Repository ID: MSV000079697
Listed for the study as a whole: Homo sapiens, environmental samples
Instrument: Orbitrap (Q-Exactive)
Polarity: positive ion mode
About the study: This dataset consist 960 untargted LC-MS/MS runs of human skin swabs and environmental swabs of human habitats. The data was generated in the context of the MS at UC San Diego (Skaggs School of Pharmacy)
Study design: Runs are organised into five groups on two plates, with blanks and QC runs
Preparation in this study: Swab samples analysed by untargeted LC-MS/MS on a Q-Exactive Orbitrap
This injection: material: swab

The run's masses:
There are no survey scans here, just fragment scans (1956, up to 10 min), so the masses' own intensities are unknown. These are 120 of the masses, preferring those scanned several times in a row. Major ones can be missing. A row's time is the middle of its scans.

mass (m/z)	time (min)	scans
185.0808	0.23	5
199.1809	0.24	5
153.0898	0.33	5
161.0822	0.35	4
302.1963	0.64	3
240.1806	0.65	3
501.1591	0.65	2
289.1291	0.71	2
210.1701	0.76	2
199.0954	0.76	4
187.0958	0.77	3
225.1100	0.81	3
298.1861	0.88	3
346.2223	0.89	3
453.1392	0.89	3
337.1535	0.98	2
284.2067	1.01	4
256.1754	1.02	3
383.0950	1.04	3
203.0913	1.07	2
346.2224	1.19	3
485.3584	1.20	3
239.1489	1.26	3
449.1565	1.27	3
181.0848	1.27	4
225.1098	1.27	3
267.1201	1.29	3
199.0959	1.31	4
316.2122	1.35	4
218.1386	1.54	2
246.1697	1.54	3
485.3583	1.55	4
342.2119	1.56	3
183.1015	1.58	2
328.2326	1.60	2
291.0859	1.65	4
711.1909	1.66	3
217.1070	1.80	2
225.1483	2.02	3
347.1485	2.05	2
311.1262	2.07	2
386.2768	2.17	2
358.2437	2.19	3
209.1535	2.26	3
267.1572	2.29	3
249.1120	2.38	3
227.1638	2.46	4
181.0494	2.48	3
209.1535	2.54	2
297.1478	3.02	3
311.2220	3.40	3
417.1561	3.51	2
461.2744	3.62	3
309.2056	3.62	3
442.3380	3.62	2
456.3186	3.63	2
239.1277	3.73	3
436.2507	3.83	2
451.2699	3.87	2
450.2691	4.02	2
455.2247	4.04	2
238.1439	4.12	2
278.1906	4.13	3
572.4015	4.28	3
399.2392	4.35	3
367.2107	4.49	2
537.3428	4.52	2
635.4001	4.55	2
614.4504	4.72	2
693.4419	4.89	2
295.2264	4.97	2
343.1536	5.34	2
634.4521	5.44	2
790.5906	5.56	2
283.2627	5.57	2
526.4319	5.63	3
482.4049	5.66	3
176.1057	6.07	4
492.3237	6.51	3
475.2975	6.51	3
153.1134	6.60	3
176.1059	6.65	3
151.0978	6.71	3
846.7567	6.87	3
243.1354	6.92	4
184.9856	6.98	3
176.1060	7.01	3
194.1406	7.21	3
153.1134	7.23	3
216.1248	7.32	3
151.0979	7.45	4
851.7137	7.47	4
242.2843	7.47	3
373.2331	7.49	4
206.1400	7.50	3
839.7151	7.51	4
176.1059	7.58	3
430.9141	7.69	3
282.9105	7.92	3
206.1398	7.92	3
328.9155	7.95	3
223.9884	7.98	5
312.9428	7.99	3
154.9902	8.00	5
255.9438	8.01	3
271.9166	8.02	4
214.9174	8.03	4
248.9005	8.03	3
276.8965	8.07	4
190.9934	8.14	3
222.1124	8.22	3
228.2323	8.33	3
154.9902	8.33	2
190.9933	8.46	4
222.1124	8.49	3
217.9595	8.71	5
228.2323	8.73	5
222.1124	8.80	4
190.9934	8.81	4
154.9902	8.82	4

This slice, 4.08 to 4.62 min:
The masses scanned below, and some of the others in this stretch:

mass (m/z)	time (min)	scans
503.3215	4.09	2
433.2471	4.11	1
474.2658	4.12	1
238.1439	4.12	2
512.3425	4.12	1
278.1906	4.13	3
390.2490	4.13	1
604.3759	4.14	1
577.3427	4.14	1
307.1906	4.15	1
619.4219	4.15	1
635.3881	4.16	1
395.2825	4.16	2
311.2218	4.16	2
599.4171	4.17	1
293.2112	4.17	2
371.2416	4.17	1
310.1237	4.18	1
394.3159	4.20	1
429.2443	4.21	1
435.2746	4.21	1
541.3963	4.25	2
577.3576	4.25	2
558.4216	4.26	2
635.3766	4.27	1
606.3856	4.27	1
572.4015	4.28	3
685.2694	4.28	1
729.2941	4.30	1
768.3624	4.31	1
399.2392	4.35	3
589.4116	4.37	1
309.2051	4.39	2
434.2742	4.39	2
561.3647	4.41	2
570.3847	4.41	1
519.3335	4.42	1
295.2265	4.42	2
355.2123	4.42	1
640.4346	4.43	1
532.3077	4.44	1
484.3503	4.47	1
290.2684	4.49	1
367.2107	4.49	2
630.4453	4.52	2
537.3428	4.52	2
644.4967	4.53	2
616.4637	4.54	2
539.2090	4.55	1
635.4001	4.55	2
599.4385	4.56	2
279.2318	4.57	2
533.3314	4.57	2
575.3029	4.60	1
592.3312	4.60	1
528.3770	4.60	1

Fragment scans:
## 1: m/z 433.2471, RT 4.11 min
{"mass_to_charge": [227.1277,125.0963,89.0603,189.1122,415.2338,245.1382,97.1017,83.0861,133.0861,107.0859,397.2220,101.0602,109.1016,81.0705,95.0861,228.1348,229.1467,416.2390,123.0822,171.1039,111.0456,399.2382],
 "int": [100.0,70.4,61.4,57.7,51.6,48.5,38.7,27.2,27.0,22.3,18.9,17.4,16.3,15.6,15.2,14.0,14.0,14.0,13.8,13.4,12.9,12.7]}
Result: Likely magnesium adduct ion: MgC18H39N3O5S+.

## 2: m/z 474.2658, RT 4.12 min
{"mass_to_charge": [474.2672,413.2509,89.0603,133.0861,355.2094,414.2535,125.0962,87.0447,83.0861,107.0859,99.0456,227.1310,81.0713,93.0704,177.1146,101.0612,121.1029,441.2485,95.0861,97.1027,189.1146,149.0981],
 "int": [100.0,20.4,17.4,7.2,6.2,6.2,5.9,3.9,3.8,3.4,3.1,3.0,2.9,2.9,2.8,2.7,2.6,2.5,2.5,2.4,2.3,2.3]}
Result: By mass alone: 125.0962 C8H13O+, 107.0859 C8H11+, 95.0861 C7H11+, 93.0704 C7H9+, 89.0603 C4H9O2+, 87.0447 C4H7O2+, 83.0861 C6H11+. Possible markers: 89.0603 (polyethylene glycol unit). No formula scored well. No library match.

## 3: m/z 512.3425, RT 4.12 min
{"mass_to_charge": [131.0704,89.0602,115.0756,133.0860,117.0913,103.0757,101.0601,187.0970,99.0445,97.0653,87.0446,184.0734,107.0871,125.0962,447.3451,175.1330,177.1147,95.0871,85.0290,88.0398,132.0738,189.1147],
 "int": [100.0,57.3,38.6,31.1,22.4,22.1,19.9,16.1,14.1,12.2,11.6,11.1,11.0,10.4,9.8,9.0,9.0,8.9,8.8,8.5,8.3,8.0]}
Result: Ion C24H50NO10+, likely [M+NH4]+ of C24H46O10; structure open. A better scan would help confirm this.
Peak formulas, by exact mass: 85.0290 C4H5O2+ | 87.0446 C4H7O2+ | 89.0602 C4H9O2+ | 97.0653 C6H9O+ | 99.0445 C5H7O2+ | 101.0601 C5H9O2+ | 103.0757 C5H11O2+ | 115.0756 C6H11O2+ | 117.0913 C6H13O2+ | 125.0962 C8H13O+ | 131.0704 C6H11O3+ | 175.1330 C9H19O3+ | 187.0970 C9H15O4+

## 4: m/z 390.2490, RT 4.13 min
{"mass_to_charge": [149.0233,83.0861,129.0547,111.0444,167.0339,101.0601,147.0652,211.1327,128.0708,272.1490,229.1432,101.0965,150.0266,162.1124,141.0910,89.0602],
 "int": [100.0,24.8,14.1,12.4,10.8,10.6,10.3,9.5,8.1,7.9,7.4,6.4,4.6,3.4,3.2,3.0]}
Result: By mass alone: 129.0547 C6H9O3+, 128.0708 C6H10NO2+, 111.0444 C6H7O2+, 101.0965 C6H13O+, 101.0601 C5H9O2+, 83.0861 C6H11+. No formula scored well. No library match.

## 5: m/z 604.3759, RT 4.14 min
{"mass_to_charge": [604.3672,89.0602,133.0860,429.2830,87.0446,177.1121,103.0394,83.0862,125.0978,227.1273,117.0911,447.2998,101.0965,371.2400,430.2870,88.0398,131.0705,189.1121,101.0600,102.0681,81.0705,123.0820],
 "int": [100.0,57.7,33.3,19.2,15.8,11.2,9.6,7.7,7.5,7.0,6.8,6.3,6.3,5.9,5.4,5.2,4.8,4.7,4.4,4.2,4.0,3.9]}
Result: By mass alone: 131.0705 C6H11O3+, 117.0911 C6H13O2+, 103.0394 C4H7O3+, 101.0965 C6H13O+, 101.0600 C5H9O2+, 89.0602 C4H9O2+, 88.0398 C3H6NO2+, 87.0446 C4H7O2+, 83.0862 C6H11+, 81.0705 C6H9+. Possible markers: 89.0602 (polyethylene glycol unit). No formula scored well. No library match.

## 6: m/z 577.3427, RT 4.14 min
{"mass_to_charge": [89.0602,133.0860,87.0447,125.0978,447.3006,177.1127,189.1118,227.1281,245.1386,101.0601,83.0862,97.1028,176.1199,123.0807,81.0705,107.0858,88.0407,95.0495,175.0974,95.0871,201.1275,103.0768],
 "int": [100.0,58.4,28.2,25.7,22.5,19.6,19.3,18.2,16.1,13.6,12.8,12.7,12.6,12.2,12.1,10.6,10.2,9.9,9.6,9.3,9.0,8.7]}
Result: By mass alone: 123.0807 C8H11O+, 107.0858 C8H11+, 101.0601 C5H9O2+, 95.0495 C6H7O+, 89.0602 C4H9O2+, 87.0447 C4H7O2+, 83.0862 C6H11+, 81.0705 C6H9+. Possible markers: 89.0602 (polyethylene glycol unit). No formula scored well. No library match.

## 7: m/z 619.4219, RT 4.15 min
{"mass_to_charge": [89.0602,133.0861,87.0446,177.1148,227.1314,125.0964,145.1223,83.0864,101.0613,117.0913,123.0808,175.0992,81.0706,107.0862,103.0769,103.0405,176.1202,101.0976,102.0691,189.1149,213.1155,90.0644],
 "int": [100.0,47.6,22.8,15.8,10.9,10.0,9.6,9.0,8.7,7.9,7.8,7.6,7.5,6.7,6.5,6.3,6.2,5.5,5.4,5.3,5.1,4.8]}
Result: By mass alone: 145.1223 C8H17O2+, 125.0964 C8H13O+, 123.0808 C8H11O+, 117.0913 C6H13O2+, 107.0862 C8H11+, 89.0602 C4H9O2+, 87.0446 C4H7O2+, 83.0864 C6H11+, 81.0706 C6H9+. Possible markers: 89.0602 (polyethylene glycol unit). No formula scored well. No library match.

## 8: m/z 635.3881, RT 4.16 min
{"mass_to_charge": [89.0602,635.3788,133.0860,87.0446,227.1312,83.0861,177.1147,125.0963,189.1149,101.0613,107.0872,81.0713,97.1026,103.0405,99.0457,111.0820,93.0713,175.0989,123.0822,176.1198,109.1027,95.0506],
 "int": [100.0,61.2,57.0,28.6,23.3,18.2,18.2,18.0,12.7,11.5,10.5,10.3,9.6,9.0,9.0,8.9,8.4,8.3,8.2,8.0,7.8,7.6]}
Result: By mass alone: 125.0963 C8H13O+, 89.0602 C4H9O2+, 87.0446 C4H7O2+, 83.0861 C6H11+. Possible markers: 89.0602 (polyethylene glycol unit). No formula scored well. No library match.

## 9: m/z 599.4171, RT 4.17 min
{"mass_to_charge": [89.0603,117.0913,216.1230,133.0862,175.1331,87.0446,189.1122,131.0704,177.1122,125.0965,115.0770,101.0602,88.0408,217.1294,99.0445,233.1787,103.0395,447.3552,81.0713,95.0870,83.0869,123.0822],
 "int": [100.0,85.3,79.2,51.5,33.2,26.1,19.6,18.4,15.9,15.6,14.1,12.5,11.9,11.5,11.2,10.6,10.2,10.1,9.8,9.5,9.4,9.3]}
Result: By mass alone: 131.0704 C6H11O3+, 125.0965 C8H13O+, 117.0913 C6H13O2+, 103.0395 C4H7O3+, 101.0602 C5H9O2+, 99.0445 C5H7O2+, 89.0603 C4H9O2+, 87.0446 C4H7O2+. Possible markers: 89.0603 (polyethylene glycol unit). No formula scored well. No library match.

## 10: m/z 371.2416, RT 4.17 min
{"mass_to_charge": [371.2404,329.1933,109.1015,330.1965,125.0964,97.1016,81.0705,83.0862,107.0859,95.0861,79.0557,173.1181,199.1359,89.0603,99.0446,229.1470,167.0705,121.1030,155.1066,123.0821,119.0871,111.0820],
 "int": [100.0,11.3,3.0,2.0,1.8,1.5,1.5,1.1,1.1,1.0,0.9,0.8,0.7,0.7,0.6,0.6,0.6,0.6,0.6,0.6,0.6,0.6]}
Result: By mass alone: 173.1181 C9H17O3+, 125.0964 C8H13O+, 109.1015 C8H13+, 107.0859 C8H11+, 99.0446 C5H7O2+, 97.1016 C7H13+, 95.0861 C7H11+, 89.0603 C4H9O2+, 83.0862 C6H11+, 81.0705 C6H9+. No formula scored well. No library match.

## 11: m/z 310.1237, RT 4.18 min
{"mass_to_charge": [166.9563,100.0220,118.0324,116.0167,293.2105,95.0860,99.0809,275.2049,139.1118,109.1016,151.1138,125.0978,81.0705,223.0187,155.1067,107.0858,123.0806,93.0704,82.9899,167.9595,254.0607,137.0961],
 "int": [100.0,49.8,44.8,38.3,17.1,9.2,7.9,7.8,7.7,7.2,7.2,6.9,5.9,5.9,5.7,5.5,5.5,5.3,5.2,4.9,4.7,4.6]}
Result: By mass alone: 155.1067 C9H15O2+, 139.1118 C9H15O+, 123.0806 C8H11O+, 109.1016 C8H13+, 107.0858 C8H11+, 99.0809 C6H11O+, 95.0860 C7H11+, 93.0704 C7H9+, 81.0705 C6H9+. No formula scored well. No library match.

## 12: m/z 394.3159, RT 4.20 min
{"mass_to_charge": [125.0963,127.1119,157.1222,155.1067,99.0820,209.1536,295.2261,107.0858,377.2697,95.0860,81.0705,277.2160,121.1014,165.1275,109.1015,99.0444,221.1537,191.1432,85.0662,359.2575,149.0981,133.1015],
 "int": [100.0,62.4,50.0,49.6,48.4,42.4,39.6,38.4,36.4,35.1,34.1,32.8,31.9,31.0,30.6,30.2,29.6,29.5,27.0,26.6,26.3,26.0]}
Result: Formula candidates: C20H44NO6+ 0.64. Assuming C20H44NO6+: peaks explained: 295.2261 C18H31O3+, 277.2160 C18H29O2+, 209.1536 C13H21O2+, 191.1432 C13H19O+, 165.1275 C11H17O+, 157.1222 C9H17O2+, 155.1067 C9H15O2+, 127.1119 C8H15O+, 125.0963 C8H13O+, 121.1014 C9H13+, 109.1015 C8H13+, 107.0858 C8H11+, 99.0444 C5H7O2+, 95.0860 C7H11+, 81.0705 C6H9+. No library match.

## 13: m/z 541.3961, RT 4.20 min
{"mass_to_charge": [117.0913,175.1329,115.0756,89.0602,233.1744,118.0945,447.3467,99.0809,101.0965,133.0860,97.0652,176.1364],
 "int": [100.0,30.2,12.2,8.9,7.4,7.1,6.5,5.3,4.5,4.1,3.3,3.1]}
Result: [M+H]+ of C27H56O10; a weak lead is PPG (9), CC(O)COC(C)COC(C)COC(C)COC(C)COC(C)COC(C)COC(C)COC(C)CO or something close to it.
Chance of each structure for C27H56O10 [M+H]+: PPG (9), CC(O)COC(C)COC(C)COC(C)COC(C)COC(C)COC(C)COC(C)COC(C)CO, p=33% | none of these, p=67%
Peak formulas, by exact mass: 89.0602 C4H9O2+ | 99.0809 C6H11O+ | 101.0965 C6H13O+ | 115.0756 C6H11O2+ | 117.0913 C6H13O2+ | 175.1329 C9H19O3+ | 233.1744 C12H25O4+

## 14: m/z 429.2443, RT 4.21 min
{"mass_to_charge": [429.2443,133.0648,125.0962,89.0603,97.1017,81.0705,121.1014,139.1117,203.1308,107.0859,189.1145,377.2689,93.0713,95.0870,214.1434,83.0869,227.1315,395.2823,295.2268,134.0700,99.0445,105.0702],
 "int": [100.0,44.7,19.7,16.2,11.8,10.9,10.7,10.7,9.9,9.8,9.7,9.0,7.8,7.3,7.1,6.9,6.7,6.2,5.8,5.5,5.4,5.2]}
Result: By mass alone: 139.1117 C9H15O+, 125.0962 C8H13O+, 121.1014 C9H13+, 107.0859 C8H11+, 105.0702 C8H9+, 99.0445 C5H7O2+, 97.1017 C7H13+, 89.0603 C4H9O2+, 81.0705 C6H9+. Possible markers: 89.0603 (polyethylene glycol unit). Formula candidates: C17H37N2O10+ 0.36. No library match.

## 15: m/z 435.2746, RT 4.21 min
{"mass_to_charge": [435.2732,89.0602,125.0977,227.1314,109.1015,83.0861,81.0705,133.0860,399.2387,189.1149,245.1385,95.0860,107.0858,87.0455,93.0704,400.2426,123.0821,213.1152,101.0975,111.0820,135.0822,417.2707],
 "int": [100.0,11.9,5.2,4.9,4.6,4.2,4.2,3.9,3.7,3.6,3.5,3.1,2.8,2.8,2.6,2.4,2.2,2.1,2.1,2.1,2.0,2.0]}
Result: By mass alone: 109.1015 C8H13+, 107.0858 C8H11+, 95.0860 C7H11+, 93.0704 C7H9+, 89.0602 C4H9O2+, 83.0861 C6H11+, 81.0705 C6H9+. Possible markers: 89.0602 (polyethylene glycol unit). No formula scored well. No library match.

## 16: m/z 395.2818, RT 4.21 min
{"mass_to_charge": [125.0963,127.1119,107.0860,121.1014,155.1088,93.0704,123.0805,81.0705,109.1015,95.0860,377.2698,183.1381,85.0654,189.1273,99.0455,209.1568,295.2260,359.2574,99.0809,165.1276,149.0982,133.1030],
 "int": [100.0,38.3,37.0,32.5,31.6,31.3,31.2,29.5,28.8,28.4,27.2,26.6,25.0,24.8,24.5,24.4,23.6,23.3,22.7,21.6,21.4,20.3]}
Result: By mass alone: 165.1276 C11H17O+, 127.1119 C8H15O+, 125.0963 C8H13O+, 123.0805 C8H11O+, 121.1014 C9H13+, 109.1015 C8H13+, 107.0860 C8H11+, 99.0809 C6H11O+, 95.0860 C7H11+, 93.0704 C7H9+, 85.0654 C5H9O+, 81.0705 C6H9+. Formula candidates: C20H43O5S+ 0.09; C22H40N2O2P+ 0.09. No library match.

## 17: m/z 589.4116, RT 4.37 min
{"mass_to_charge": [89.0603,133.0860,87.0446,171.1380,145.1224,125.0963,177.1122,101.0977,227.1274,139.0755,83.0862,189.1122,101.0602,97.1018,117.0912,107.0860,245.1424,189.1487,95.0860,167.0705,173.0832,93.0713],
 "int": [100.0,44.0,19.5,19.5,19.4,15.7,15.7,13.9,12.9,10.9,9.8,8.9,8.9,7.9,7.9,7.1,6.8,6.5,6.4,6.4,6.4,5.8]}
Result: By mass alone: 145.1224 C8H17O2+, 125.0963 C8H13O+, 117.0912 C6H13O2+, 107.0860 C8H11+, 101.0602 C5H9O2+, 97.1018 C7H13+, 95.0860 C7H11+, 89.0603 C4H9O2+, 87.0446 C4H7O2+, 83.0862 C6H11+. Possible markers: 89.0603 (polyethylene glycol unit). Formula candidates: C35H57O7+ 0.19. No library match.

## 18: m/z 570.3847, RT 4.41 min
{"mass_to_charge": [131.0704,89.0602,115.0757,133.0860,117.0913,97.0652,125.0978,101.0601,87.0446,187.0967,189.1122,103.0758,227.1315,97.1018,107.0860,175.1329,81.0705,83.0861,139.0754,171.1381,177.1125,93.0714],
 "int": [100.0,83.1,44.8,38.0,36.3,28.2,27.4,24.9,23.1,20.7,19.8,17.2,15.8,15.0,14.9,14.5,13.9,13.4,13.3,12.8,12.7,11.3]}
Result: Ion formula probably C27H56NO11+.
Peak formulas, by exact mass: 81.0705 C6H9+ | 83.0861 C6H11+ | 87.0446 C4H7O2+ | 89.0602 C4H9O2+ | 97.0652 C6H9O+ | 97.1018 C7H13+ | 101.0601 C5H9O2+ | 103.0758 C5H11O2+ | 107.0860 C8H11+ | 115.0757 C6H11O2+ | 117.0913 C6H13O2+ | 131.0704 C6H11O3+ | 139.0754 C8H11O2+ | 171.1381 C10H19O2+ | 175.1329 C9H19O3+ | 177.1125 C8H17O4+ | 187.0967 C9H15O4+ | 189.1122 C9H17O4+ | 227.1315 C15H17NO+•

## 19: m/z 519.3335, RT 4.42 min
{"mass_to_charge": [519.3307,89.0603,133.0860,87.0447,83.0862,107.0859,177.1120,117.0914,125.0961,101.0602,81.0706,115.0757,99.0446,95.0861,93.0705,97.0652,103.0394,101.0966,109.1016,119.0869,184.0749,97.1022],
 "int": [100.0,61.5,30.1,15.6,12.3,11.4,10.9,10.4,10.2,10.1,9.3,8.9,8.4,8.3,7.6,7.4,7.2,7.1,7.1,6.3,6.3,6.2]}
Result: Ion formula probably C30H47O7+. A better scan would help confirm this.
Chance of each structure for C30H46O7 [M+H]+: Cucurbitacin F, CC(C)(O)C=CC(=O)C(C)(O)C1C(O)CC2(C)C3CC=C4C(CC(O)C(O)C4(C)C)C3(C)C(=O)CC12C, p=17% | Saponaceolide A, C=C1CCC(CCC2CCC3(OC2)OC2(O)CCC3(C)OC2(C)C)C(C)(C)C1CC=C1C(=O)OCC1O, p=3% | none of these, p=80%
Peak formulas, by exact mass: 81.0706 C6H9+ | 83.0862 C6H11+ | 87.0447 C4H7O2+ | 93.0705 C7H9+ | 95.0861 C7H11+ | 97.0652 C6H9O+ | 97.1022 C7H13+ | 99.0446 C5H7O2+ | 101.0602 C5H9O2+ | 101.0966 C6H13O+ | 103.0394 C4H7O3+ | 107.0859 C8H11+ | 109.1016 C8H13+ | 115.0757 C6H11O2+ | 117.0914 C6H13O2+ | 125.0961 C8H13O+ | 519.3307 C30H47O7+ (precursor)

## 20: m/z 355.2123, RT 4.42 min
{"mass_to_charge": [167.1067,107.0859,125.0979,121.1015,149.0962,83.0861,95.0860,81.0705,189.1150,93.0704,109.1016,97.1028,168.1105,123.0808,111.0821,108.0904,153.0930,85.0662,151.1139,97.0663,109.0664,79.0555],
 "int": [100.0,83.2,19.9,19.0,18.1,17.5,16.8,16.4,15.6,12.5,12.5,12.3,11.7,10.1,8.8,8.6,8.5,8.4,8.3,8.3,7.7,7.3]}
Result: Ion C19H31O6+, likely [M+H]+ of C19H30O6; structure open.
Peak formulas, by exact mass: 81.0705 C6H9+ | 83.0861 C6H11+ | 93.0704 C7H9+ | 95.0860 C7H11+ | 107.0859 C8H11+ | 109.1016 C8H13+ | 121.1015 C9H13+ | 123.0808 C8H11O+ | 149.0962 C10H13O+ | 167.1067 C10H15O2+ (loss of C9H16O4)

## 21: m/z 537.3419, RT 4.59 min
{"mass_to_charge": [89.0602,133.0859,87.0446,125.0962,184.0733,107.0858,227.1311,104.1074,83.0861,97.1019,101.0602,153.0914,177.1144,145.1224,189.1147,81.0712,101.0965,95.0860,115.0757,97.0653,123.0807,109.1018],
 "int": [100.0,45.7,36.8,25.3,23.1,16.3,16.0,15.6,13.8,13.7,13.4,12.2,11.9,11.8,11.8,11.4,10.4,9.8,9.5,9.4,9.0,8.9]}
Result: Composition C30H49O8+; not identified further. A better scan would help confirm this.
Peak formulas, by exact mass: 83.0861 C6H11+ | 87.0446 C4H7O2+ | 95.0860 C7H11+ | 97.0653 C6H9O+ | 97.1019 C7H13+ | 101.0602 C5H9O2+ | 101.0965 C6H13O+ | 107.0858 C8H11+ | 109.1018 C8H13+ | 115.0757 C6H11O2+ | 123.0807 C8H11O+ | 125.0962 C8H13O+ | 145.1224 C8H17O2+ | 153.0914 C9H13O2+

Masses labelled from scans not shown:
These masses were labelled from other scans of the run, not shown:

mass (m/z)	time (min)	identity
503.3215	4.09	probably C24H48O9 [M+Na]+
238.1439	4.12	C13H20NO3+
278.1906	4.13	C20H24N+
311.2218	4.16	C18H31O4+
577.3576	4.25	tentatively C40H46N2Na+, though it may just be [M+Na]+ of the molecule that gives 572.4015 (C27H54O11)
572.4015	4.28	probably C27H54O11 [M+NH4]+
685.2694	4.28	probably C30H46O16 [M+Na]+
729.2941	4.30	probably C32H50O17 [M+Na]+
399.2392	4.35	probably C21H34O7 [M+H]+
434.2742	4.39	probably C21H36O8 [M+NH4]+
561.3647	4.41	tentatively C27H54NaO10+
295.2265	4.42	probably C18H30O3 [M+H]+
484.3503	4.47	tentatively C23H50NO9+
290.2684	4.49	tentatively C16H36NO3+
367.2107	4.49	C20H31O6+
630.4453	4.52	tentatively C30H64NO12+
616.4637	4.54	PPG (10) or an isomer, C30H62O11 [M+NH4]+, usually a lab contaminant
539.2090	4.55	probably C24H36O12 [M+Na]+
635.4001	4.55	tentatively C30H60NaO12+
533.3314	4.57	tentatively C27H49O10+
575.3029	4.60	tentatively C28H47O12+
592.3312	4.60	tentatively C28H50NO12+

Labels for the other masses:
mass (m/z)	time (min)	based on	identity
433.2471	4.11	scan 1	probably a magnesium adduct ion
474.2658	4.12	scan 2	no label
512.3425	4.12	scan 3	probably C24H46O10 [M+NH4]+
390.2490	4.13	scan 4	no label
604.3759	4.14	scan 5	no label
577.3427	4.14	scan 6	no label
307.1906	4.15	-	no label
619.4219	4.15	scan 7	no label
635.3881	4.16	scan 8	no label
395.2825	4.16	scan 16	no label
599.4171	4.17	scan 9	no label
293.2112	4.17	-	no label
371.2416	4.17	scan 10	no label
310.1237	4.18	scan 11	no label
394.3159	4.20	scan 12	no label
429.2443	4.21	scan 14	no label
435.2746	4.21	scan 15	no label
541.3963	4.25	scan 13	tentatively PPG (9) or an isomer, C27H56O10 [M+H]+, usually a lab contaminant
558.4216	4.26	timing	probably [M+NH4]+ of the molecule that gives 541.3963 (tentatively PPG (9) or an isomer), usually a lab contaminant
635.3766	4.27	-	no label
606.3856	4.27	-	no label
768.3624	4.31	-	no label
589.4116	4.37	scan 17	no label
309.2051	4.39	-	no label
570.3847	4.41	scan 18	tentatively C27H56NO11+
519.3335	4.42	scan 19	tentatively C30H47O7+
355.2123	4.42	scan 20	probably C19H30O6 [M+H]+
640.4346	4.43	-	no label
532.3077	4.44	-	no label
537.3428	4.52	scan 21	probably C30H49O8+
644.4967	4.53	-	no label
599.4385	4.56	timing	probably [M+H]+ of the molecule that gives 616.4637 (PPG (10) or an isomer), usually a lab contaminant
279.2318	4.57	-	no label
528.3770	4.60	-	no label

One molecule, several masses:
- At 4.25 min, 2 masses probably come from one molecule, tentatively PPG (9) or an isomer (C27H56O10), usually a lab contaminant: 541.3963 [M+H]+ and 558.4216 [M+NH4]+.
- At 4.54 min, 2 masses probably come from one molecule, PPG (10) or an isomer (C30H62O11), usually a lab contaminant: 616.4637 [M+NH4]+ and 599.4385 [M+H]+.